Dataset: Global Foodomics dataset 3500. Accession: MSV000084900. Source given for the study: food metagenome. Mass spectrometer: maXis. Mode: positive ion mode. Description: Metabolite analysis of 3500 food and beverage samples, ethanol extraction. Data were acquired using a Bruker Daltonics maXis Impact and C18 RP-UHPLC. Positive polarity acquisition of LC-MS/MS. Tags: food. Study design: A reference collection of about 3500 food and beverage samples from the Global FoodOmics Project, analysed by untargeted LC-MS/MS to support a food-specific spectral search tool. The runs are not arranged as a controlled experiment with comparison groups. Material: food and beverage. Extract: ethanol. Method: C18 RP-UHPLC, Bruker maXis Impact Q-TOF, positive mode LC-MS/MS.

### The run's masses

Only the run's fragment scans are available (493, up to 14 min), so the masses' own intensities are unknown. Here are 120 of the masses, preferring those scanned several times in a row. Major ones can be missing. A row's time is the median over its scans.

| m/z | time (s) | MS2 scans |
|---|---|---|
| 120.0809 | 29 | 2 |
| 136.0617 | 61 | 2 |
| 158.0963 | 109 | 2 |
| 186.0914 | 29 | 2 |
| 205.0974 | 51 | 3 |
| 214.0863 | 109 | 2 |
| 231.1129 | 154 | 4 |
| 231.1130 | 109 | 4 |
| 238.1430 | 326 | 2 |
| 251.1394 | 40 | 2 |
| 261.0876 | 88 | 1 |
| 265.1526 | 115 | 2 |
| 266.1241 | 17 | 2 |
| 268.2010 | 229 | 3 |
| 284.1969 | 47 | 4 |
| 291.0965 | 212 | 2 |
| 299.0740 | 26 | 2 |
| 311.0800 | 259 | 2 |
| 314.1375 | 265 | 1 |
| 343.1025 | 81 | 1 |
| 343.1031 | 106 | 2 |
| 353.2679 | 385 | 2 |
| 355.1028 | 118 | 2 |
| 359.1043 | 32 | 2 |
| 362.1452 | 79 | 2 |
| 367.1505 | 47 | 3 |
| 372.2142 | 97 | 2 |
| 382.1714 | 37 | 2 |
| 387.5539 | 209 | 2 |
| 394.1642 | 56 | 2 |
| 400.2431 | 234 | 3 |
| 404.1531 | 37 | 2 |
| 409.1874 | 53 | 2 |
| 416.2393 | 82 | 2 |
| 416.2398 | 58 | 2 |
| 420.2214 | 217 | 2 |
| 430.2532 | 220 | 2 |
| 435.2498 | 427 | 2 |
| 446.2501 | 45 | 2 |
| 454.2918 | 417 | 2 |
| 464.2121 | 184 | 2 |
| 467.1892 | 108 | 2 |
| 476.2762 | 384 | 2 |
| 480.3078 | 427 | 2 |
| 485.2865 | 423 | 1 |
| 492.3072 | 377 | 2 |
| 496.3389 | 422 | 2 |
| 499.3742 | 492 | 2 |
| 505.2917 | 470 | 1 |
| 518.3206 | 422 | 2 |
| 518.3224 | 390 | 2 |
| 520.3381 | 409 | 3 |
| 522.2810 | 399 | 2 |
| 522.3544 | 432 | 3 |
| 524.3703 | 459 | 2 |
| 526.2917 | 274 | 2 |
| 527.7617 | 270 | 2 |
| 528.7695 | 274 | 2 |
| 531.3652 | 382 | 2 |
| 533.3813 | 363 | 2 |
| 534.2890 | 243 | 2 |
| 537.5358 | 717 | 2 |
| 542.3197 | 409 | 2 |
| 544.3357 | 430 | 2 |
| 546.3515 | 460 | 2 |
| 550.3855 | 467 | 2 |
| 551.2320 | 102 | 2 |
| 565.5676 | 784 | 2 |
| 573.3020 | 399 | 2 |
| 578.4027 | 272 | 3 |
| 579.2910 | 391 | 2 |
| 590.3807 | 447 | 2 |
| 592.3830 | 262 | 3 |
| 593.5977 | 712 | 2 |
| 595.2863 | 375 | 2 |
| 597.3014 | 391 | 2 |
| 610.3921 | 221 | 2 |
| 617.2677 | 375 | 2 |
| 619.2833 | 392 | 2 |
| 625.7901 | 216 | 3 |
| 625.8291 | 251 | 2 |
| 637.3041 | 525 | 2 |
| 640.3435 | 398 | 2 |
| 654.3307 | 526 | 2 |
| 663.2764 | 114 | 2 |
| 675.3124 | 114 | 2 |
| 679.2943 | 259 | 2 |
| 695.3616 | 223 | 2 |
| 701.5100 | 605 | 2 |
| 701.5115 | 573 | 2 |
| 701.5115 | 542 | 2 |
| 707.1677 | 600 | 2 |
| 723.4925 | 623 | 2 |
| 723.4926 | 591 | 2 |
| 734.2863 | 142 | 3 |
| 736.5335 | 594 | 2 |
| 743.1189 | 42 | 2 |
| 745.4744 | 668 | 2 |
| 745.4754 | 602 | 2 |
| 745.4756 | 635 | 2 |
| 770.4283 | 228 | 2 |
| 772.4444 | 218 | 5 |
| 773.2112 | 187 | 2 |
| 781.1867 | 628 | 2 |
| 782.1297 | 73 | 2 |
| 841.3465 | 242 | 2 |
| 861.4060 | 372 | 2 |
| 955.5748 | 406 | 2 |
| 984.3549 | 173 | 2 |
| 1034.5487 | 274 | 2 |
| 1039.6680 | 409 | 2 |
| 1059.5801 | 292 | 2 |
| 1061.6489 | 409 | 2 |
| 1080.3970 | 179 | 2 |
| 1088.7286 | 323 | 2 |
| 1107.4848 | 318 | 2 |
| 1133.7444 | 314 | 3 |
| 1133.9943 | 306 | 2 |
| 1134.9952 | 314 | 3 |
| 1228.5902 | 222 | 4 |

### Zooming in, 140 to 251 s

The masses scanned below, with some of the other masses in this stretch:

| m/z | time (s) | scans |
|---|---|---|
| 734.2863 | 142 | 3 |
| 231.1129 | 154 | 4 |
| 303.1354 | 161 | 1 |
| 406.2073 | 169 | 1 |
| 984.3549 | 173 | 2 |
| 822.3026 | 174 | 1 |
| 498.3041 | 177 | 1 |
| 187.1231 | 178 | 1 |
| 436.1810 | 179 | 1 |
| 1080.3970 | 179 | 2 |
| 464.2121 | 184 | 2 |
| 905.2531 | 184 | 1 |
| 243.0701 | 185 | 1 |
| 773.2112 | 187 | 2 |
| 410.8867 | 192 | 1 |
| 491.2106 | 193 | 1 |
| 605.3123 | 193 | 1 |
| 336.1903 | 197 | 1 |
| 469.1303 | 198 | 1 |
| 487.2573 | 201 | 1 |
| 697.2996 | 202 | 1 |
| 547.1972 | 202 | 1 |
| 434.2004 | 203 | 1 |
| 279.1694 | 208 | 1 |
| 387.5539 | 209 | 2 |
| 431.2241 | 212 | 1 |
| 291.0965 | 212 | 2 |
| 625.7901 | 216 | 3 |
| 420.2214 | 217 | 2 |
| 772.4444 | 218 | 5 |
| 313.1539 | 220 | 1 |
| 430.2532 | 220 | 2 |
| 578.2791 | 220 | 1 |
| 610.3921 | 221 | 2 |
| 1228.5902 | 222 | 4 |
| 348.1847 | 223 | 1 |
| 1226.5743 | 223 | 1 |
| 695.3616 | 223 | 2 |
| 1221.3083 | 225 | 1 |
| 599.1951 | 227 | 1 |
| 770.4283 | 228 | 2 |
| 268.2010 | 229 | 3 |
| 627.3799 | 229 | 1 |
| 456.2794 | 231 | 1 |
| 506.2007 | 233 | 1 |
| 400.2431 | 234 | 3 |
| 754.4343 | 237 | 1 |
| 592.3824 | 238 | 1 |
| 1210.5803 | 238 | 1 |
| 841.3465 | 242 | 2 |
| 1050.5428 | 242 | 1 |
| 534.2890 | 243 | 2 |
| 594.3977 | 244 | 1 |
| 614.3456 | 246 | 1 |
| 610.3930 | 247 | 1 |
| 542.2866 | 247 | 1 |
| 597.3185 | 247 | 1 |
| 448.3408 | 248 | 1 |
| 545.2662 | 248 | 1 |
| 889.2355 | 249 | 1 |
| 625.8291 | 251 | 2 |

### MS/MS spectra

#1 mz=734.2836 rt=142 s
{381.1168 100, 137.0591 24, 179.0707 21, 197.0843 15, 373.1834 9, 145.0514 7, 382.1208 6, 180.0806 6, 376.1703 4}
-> Tentative formulas, best first: C32H48NO18+ 0.56. Top candidate: [M+NH4]+ of C32H44O18.

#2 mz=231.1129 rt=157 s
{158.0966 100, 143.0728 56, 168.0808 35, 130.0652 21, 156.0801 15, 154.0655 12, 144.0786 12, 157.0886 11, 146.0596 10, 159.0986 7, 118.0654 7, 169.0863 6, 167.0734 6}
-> [M+H]+, C13H14N2O2, O=C(O)C1Cc2c([nH]c3ccccc23)C(C)N1, Tetrahydroharman-3-carboxylic acid [level 2]. (Alkaloids and derivatives > Harmala alkaloids)

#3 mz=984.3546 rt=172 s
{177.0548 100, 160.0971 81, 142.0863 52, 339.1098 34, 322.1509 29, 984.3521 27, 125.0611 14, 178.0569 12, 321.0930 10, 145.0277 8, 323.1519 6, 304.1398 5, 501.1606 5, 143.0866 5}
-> Fragments with one fitting formula: 160.0971 C7H14NO3+, 142.0863 C7H12NO2+.

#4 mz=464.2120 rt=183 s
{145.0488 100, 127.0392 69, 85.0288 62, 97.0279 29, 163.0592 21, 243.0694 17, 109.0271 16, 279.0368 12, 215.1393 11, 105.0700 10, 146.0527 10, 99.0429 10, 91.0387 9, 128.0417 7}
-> [M+NH4]+ of C20H30O11; a weak lead is OCC1OC(OCC2OC(OCCc3ccccc3)C(O)C(O)C2O)C(O)C(O)C1O or something close to it. Estimated probability 0.52. Likely class: Organooxygen compounds.
Ranked candidates for C20H30O11 [M+NH4]+: OCC1OC(OCC2OC(OCCc3ccccc3)C(O)C(O)C2O)C(O)C(O)C1O, p=0.26; Phenethyl sophoroside, OCC1OC(OC2C(OCCc3ccccc3)OC(CO)C(O)C2O)C(O)C(O)C1O, p=0.05; CC(OC1OC(COC2OC(CO)C(O)C(O)C2O)C(O)C(O)C1O)c1ccccc1, p=0.03; other, p=0.66

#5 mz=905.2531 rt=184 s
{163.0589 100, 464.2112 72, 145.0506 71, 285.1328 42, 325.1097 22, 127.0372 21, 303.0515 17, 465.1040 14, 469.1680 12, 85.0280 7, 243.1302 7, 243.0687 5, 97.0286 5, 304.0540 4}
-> The ion is C38H49O25+. A better scan would help confirm this.

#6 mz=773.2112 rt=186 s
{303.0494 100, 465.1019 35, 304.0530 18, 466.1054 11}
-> [M+H]+ of C33H40O21; a weak lead is CC1OC(OCC2OC(Oc3cc(O)c4c(=O)c(OC5OC(CO)C(O)C(O)C5O)c(-c5ccc(O)c(O)c5)oc4c3)C(O)C(O)C2O)C(O)C(O)C1O or something close to it. Estimated probability 0.53. Likely class: Flavonoids.

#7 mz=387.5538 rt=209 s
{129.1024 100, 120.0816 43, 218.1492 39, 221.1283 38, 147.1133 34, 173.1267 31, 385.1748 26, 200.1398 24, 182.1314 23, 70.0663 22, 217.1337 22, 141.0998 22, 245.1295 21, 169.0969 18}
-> Fragments with one fitting formula: 129.1024 C6H13N2O+, 120.0816 C8H10N+. Often a marker: 120.0816 (phenylalanine immonium); isomers are possible.

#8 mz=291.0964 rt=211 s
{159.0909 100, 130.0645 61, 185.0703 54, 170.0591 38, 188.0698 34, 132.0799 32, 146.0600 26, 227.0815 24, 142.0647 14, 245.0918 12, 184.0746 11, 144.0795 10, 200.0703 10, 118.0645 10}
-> Neutral losses: CH2O2 to 245.0918, CH2O2 + H2O to 227.0815. [M+H]+ of C14H14N2O5; best candidate, uncertain: Malonyltryptophan, O=C(O)CC(=O)NC(Cc1c[nH]c2ccccc12)C(=O)O. Estimated probability 0.67. Likely class: Carboxylic acids and derivatives.
Ranked candidates for C14H14N2O5 [M+H]+: Malonyltryptophan, O=C(O)CC(=O)NC(Cc1c[nH]c2ccccc12)C(=O)O, p=0.67; other, p=0.33

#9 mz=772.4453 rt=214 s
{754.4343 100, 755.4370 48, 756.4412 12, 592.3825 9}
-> Neutral losses: H2O to 754.4343. Ion C39H66NO14+, likely [M+H]+ of C39H65NO14; structure open. Estimated probability 0.77.

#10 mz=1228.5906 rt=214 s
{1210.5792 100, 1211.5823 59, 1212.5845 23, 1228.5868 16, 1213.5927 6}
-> Neutral losses: H2O to 1210.5792. Ion C56H94NO28+, likely [M+H]+ of C56H93NO28; structure open. Estimated probability 0.80. Likely class: Steroids and steroid derivatives. A better scan would help confirm this.
Ranked candidates for C56H93NO28 [M+H]+: CC1C2NCC(COC3OC(CO)C(O)C(O)C3O)CC2(O)OC2CC3C4CCC5CC(OC6OC(CO)C(OC7OC(CO)C(O)C(OC8OCC(O)C(O)C8O)C7OC7OC(CO)C(O)C(O)C7O)C(O)C6O)CCC5(C)C4CCC3(C)C21, p=0.07; CC1C2C(CC3C4CCC5CC(OC6OC(CO)C(OC7OC(CO)C(O)C(OC8OCC(O)C(O)C8O)C7OC7OC(CO)C(O)C(O)C7O)C(O)C6O)CCC5(C)C4CCC32C)OC12NCC(COC1OC(CO)C(O)C(O)C1O)CC2O (in silico), p=0.03; other, p=0.90

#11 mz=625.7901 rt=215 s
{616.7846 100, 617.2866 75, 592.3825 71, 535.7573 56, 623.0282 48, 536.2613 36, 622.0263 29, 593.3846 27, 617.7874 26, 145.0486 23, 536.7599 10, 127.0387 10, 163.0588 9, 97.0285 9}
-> Fragments with one fitting formula: 97.0285 C5H5O2+.

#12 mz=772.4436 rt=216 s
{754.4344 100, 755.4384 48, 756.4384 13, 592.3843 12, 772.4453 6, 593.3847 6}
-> Neutral losses: H2O to 754.4344, C6H12O6 to 592.3843. Ion C39H66NO14+, likely [M+H]+ of C39H65NO14; structure open. Estimated probability 0.80. Likely class: Steroids and steroid derivatives.

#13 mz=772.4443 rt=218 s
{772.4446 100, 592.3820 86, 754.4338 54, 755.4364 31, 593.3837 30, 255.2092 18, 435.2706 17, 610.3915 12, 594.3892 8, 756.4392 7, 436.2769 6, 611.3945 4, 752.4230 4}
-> Neutral losses: H2O to 754.4338, C6H10O5 to 610.3915, C6H12O6 to 592.3820. Ion C39H66NO14+, likely [M+H]+ of C39H65NO14; structure open. Estimated probability 0.84. Likely class: Steroids and steroid derivatives.

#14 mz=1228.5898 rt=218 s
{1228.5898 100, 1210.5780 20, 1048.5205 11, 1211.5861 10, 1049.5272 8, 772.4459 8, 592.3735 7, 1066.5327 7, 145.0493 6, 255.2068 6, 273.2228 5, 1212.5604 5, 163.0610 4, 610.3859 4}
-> Neutral losses: H2O to 1210.5780. Ion C56H94NO28+, likely [M+H]+ of C56H93NO28; structure open. Estimated probability 0.82. Likely class: Steroids and steroid derivatives.
Ranked candidates for C56H93NO28 [M+H]+: CC1C2NCC(COC3OC(CO)C(O)C(O)C3O)CC2(O)OC2CC3C4CCC5CC(OC6OC(CO)C(OC7OC(CO)C(O)C(OC8OCC(O)C(O)C8O)C7OC7OC(CO)C(O)C(O)C7O)C(O)C6O)CCC5(C)C4CCC3(C)C21, p=0.07; CC1C2C(CC3C4CCC5CC(OC6OC(CO)C(OC7OC(CO)C(O)C(OC8OCC(O)C(O)C8O)C7OC7OC(CO)C(O)C(O)C7O)C(O)C6O)CCC5(C)C4CCC32C)OC12NCC(COC1OC(CO)C(O)C(O)C1O)CC2O (in silico), p=0.03; other, p=0.90

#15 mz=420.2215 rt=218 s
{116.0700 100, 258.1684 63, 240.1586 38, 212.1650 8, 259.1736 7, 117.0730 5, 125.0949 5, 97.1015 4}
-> Ion C19H34NO9+, likely [M+H]+ of C19H33NO9; structure open. Estimated probability 0.91. Likely class: Fatty Acyls.

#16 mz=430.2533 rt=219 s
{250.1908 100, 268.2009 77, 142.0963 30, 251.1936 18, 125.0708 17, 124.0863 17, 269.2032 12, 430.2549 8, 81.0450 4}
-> Ion C20H36N3O7+, likely [M+H]+ of C20H35N3O7; structure open. Estimated probability 0.99. Likely class: Fatty Acyls.
Ranked candidates for C20H35N3O7 [M+H]+: CCCCCCCC(=O)NC(COC1OC(CO)C(O)C(O)C1O)Cc1cnc[nH]1 (in silico), p=0.22; other, p=0.78

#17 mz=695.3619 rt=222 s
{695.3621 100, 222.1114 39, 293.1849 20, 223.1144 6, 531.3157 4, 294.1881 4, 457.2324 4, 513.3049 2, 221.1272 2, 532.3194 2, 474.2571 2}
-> Ion C37H51N4O9+, likely [M+H]+ of C37H50N4O9; structure open. Estimated probability 0.99. Likely class: Phenols.
Ranked candidates for C37H50N4O9 [M+H]+: NCCCN(CCCCN(CCCNC(=O)CCc1ccc(O)c(O)c1)C(=O)CCc1ccc(O)c(O)c1)C(=O)CCc1ccc(O)c(O)c1, p=0.19; O=C(CCc1ccc(O)c(O)c1)NCCCNCCCCN(CCCNC(=O)CCc1ccc(O)c(O)c1)C(=O)CCc1ccc(O)c(O)c1 (in silico), p=0.19; other, p=0.62

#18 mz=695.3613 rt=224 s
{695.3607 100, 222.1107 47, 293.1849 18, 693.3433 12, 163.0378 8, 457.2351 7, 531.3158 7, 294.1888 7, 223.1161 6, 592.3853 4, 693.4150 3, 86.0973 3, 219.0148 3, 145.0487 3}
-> Ion C37H51N4O9+, likely [M+H]+ of C37H50N4O9; structure open. Estimated probability 0.89.
Ranked candidates for C37H50N4O9 [M+H]+: O=C(CCc1ccc(O)c(O)c1)NCCCNCCCCN(CCCNC(=O)CCc1ccc(O)c(O)c1)C(=O)CCc1ccc(O)c(O)c1 (in silico), p=0.18; NCCCN(CCCCN(CCCNC(=O)CCc1ccc(O)c(O)c1)C(=O)CCc1ccc(O)c(O)c1)C(=O)CCc1ccc(O)c(O)c1, p=0.17; NCCCNCCCCNCCC(C(=O)CCc1ccc(O)c(O)c1)N(C(=O)CCc1ccc(O)c(O)c1)C(=O)CCc1ccc(O)c(O)c1, p=0.05; other, p=0.60

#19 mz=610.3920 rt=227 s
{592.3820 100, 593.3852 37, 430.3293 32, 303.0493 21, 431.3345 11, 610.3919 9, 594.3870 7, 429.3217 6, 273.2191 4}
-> Ion C33H56NO9+, likely [M+H]+ of C33H55NO9; structure open. Estimated probability 0.96. Likely class: Steroids and steroid derivatives.

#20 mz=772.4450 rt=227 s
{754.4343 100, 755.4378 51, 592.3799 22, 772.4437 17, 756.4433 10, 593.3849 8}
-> Neutral losses: H2O to 754.4343, C6H12O6 to 592.3799. Ion C39H66NO14+, likely [M+H]+ of C39H65NO14; structure open. Estimated probability 0.81. Likely class: Steroids and steroid derivatives.

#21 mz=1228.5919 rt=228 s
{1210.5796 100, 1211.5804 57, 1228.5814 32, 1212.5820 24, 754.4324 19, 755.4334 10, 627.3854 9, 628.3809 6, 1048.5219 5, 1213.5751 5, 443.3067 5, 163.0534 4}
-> Neutral losses: H2O to 1210.5796. Ion C56H94NO28+, likely [M+H]+ of C56H93NO28; structure open. Estimated probability 0.75. Likely class: Steroids and steroid derivatives.

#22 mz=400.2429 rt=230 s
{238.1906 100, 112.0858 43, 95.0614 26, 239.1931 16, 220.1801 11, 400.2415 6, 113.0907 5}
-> Neutral losses: C6H10O5 to 238.1906, C6H12O6 to 220.1801.

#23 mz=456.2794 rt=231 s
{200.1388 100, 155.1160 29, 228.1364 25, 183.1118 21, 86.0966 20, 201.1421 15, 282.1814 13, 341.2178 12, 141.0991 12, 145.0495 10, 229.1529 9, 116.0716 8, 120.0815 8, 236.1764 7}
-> Ion C21H38N5O6+, likely [M+H]+ of C21H37N5O6; structure open. Estimated probability 0.97.
Ranked candidates for C21H37N5O6 [M+H]+: CC(C)CC(NC(=O)C(N)CC(N)=O)C(=O)NC(CC(C)C)C(=O)N1CCCC1C(=O)O (in silico), p=0.05; CCC(C)C(NC(=O)C(N)CC(N)=O)C(=O)NC(CC(C)C)C(=O)N1CCCC1C(=O)O (in silico), p=0.04; CCC(C)C(NC(=O)C(CC(C)C)NC(=O)C(N)CC(N)=O)C(=O)N1CCCC1C(=O)O (in silico), p=0.03; other, p=0.88

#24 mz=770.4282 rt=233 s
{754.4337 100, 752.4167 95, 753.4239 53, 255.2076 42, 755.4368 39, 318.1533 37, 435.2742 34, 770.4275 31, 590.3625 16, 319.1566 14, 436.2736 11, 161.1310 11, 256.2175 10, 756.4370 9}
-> Neutral losses: H2O to 752.4167, C6H12O6 to 590.3625.

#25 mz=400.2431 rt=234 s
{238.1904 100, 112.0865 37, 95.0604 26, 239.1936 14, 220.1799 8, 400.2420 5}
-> Ion C19H34N3O6+, likely [M+H]+ of C19H33N3O6; structure open. Estimated probability 0.93.
Ranked candidates for C19H33N3O6 [M+H]+: CCCCCCCC(=O)NCCc1cncn1C1OC(CO)C(O)C(O)C1O (in silico), p=0.18; other, p=0.82

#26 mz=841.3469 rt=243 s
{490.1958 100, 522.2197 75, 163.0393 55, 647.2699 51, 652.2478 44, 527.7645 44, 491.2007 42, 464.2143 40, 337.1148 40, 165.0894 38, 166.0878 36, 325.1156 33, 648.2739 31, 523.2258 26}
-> Tentative composition C41H53N4O15+. Estimated probability 0.71.
Ranked candidates for C41H52N4O15 [M+H]+: COC(=O)C1C(=O)c2c([nH]c(Cc3[nH]c(C=O)c(C)c3CCOC3OC(CO)C(O)C(O)C3O)c2C)C1c1[nH]c(CC2NC(=O)C(C(O)CO)=C2C)c(C)c1CCC(=O)O, p=0.28; other, p=0.72

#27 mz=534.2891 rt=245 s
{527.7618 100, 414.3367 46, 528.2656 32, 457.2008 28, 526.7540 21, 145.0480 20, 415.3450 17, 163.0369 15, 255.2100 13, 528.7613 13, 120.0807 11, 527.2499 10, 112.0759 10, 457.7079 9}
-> Fragments with one fitting formula: 120.0807 C8H10N+, 112.0759 C6H10NO+.

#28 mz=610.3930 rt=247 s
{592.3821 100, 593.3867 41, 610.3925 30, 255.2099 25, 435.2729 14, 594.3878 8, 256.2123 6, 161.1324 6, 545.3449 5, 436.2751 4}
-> Ion C33H56NO9+, likely [M+H]+ of C33H55NO9; structure open. Estimated probability 0.95. Likely class: Steroids and steroid derivatives.
Ranked candidates for C33H55NO9 [M+H]+: CC1C2C(CC3C4CCC5CC(OC6OC(CO)C(O)C(O)C6O)CCC5(C)C4CCC32C)OC12NCC(CO)CC2O (in silico), p=0.18; other, p=0.82

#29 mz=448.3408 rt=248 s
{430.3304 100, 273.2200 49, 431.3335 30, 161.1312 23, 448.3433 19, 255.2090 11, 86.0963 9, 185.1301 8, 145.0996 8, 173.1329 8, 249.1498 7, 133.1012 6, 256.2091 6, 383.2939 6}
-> The ion is C27H46NO4+. Estimated probability 1.00. Likely class: Steroids and steroid derivatives.

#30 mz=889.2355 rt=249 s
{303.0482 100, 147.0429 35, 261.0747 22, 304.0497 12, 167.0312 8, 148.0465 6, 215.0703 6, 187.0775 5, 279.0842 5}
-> The ion is C41H45O22+. Estimated probability 0.99. Likely class: Flavonoids.

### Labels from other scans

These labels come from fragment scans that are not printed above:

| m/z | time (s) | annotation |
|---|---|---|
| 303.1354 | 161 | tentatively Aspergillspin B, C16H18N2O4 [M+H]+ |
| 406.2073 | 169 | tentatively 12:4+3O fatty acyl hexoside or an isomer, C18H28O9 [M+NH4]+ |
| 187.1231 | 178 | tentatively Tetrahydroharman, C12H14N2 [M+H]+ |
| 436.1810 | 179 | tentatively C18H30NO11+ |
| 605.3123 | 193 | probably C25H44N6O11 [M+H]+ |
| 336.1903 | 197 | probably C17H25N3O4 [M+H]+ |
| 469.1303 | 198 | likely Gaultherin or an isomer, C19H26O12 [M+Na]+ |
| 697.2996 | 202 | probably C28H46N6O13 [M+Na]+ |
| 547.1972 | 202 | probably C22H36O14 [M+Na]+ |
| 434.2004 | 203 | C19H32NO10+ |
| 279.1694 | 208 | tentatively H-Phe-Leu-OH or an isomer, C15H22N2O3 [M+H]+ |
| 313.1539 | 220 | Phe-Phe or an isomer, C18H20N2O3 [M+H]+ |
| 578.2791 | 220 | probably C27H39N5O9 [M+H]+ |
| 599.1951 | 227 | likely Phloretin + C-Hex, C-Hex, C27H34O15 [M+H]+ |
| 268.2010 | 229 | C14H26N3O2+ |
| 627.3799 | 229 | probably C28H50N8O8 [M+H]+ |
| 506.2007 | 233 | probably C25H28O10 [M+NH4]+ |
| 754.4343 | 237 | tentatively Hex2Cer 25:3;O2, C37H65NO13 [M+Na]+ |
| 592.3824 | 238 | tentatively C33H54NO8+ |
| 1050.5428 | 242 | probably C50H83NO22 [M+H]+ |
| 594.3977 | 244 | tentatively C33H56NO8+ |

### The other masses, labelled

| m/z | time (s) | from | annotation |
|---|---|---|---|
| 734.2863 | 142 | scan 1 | not assigned |
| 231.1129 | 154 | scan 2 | putatively Tetrahydroharman-3-carboxylic acid, C13H14N2O2 [M+H]+ |
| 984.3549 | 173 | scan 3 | not assigned |
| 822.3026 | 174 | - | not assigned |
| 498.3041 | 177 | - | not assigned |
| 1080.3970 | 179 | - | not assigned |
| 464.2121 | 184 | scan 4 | tentatively OCC1OC(OCC2OC(OCCc3ccccc3)C(O)C(O)C2O)C(O)C(O)C1O or an isomer, C20H30O11 [M+NH4]+ |
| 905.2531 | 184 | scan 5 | probably C38H49O25+ |
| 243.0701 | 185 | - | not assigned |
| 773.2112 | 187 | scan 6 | tentatively CC1OC(OCC2OC(Oc3cc(O)c4c(=O)c(OC5OC(CO)C(O)C(O)C5O)c(-c5ccc(O)c(O)c5)oc4c3)C(O)C(O)C2O)C(O)C(O)C1O or an isomer, C33H40O21 [M+H]+ |
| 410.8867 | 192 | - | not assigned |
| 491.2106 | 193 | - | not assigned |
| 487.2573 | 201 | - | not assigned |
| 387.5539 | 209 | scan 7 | not assigned |
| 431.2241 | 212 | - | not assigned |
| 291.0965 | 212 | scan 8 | tentatively Malonyltryptophan, C14H14N2O5 [M+H]+ |
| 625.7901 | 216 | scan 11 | not assigned |
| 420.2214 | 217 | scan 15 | probably C19H33NO9 [M+H]+ |
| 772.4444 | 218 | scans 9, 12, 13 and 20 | probably C39H65NO14 [M+H]+ |
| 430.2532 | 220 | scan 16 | probably C20H35N3O7 [M+H]+ |
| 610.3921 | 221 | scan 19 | probably C33H55NO9 [M+H]+ |
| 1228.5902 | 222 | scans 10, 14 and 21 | probably C56H93NO28 [M+H]+ |
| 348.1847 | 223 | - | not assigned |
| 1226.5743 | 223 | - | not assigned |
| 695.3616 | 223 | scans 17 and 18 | probably C37H50N4O9 [M+H]+ |
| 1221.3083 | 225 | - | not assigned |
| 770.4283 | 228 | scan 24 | not assigned |
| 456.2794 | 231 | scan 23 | probably C21H37N5O6 [M+H]+ |
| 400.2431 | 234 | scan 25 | probably C19H33N3O6 [M+H]+ |
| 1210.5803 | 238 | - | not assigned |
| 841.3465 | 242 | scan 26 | tentatively C41H53N4O15+ |
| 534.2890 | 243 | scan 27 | not assigned |
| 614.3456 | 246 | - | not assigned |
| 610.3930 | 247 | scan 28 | probably C33H55NO9 [M+H]+ |
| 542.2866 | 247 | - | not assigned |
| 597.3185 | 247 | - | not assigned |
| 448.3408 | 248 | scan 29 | C27H46NO4+ |
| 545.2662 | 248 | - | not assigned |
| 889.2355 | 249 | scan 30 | C41H45O22+ |
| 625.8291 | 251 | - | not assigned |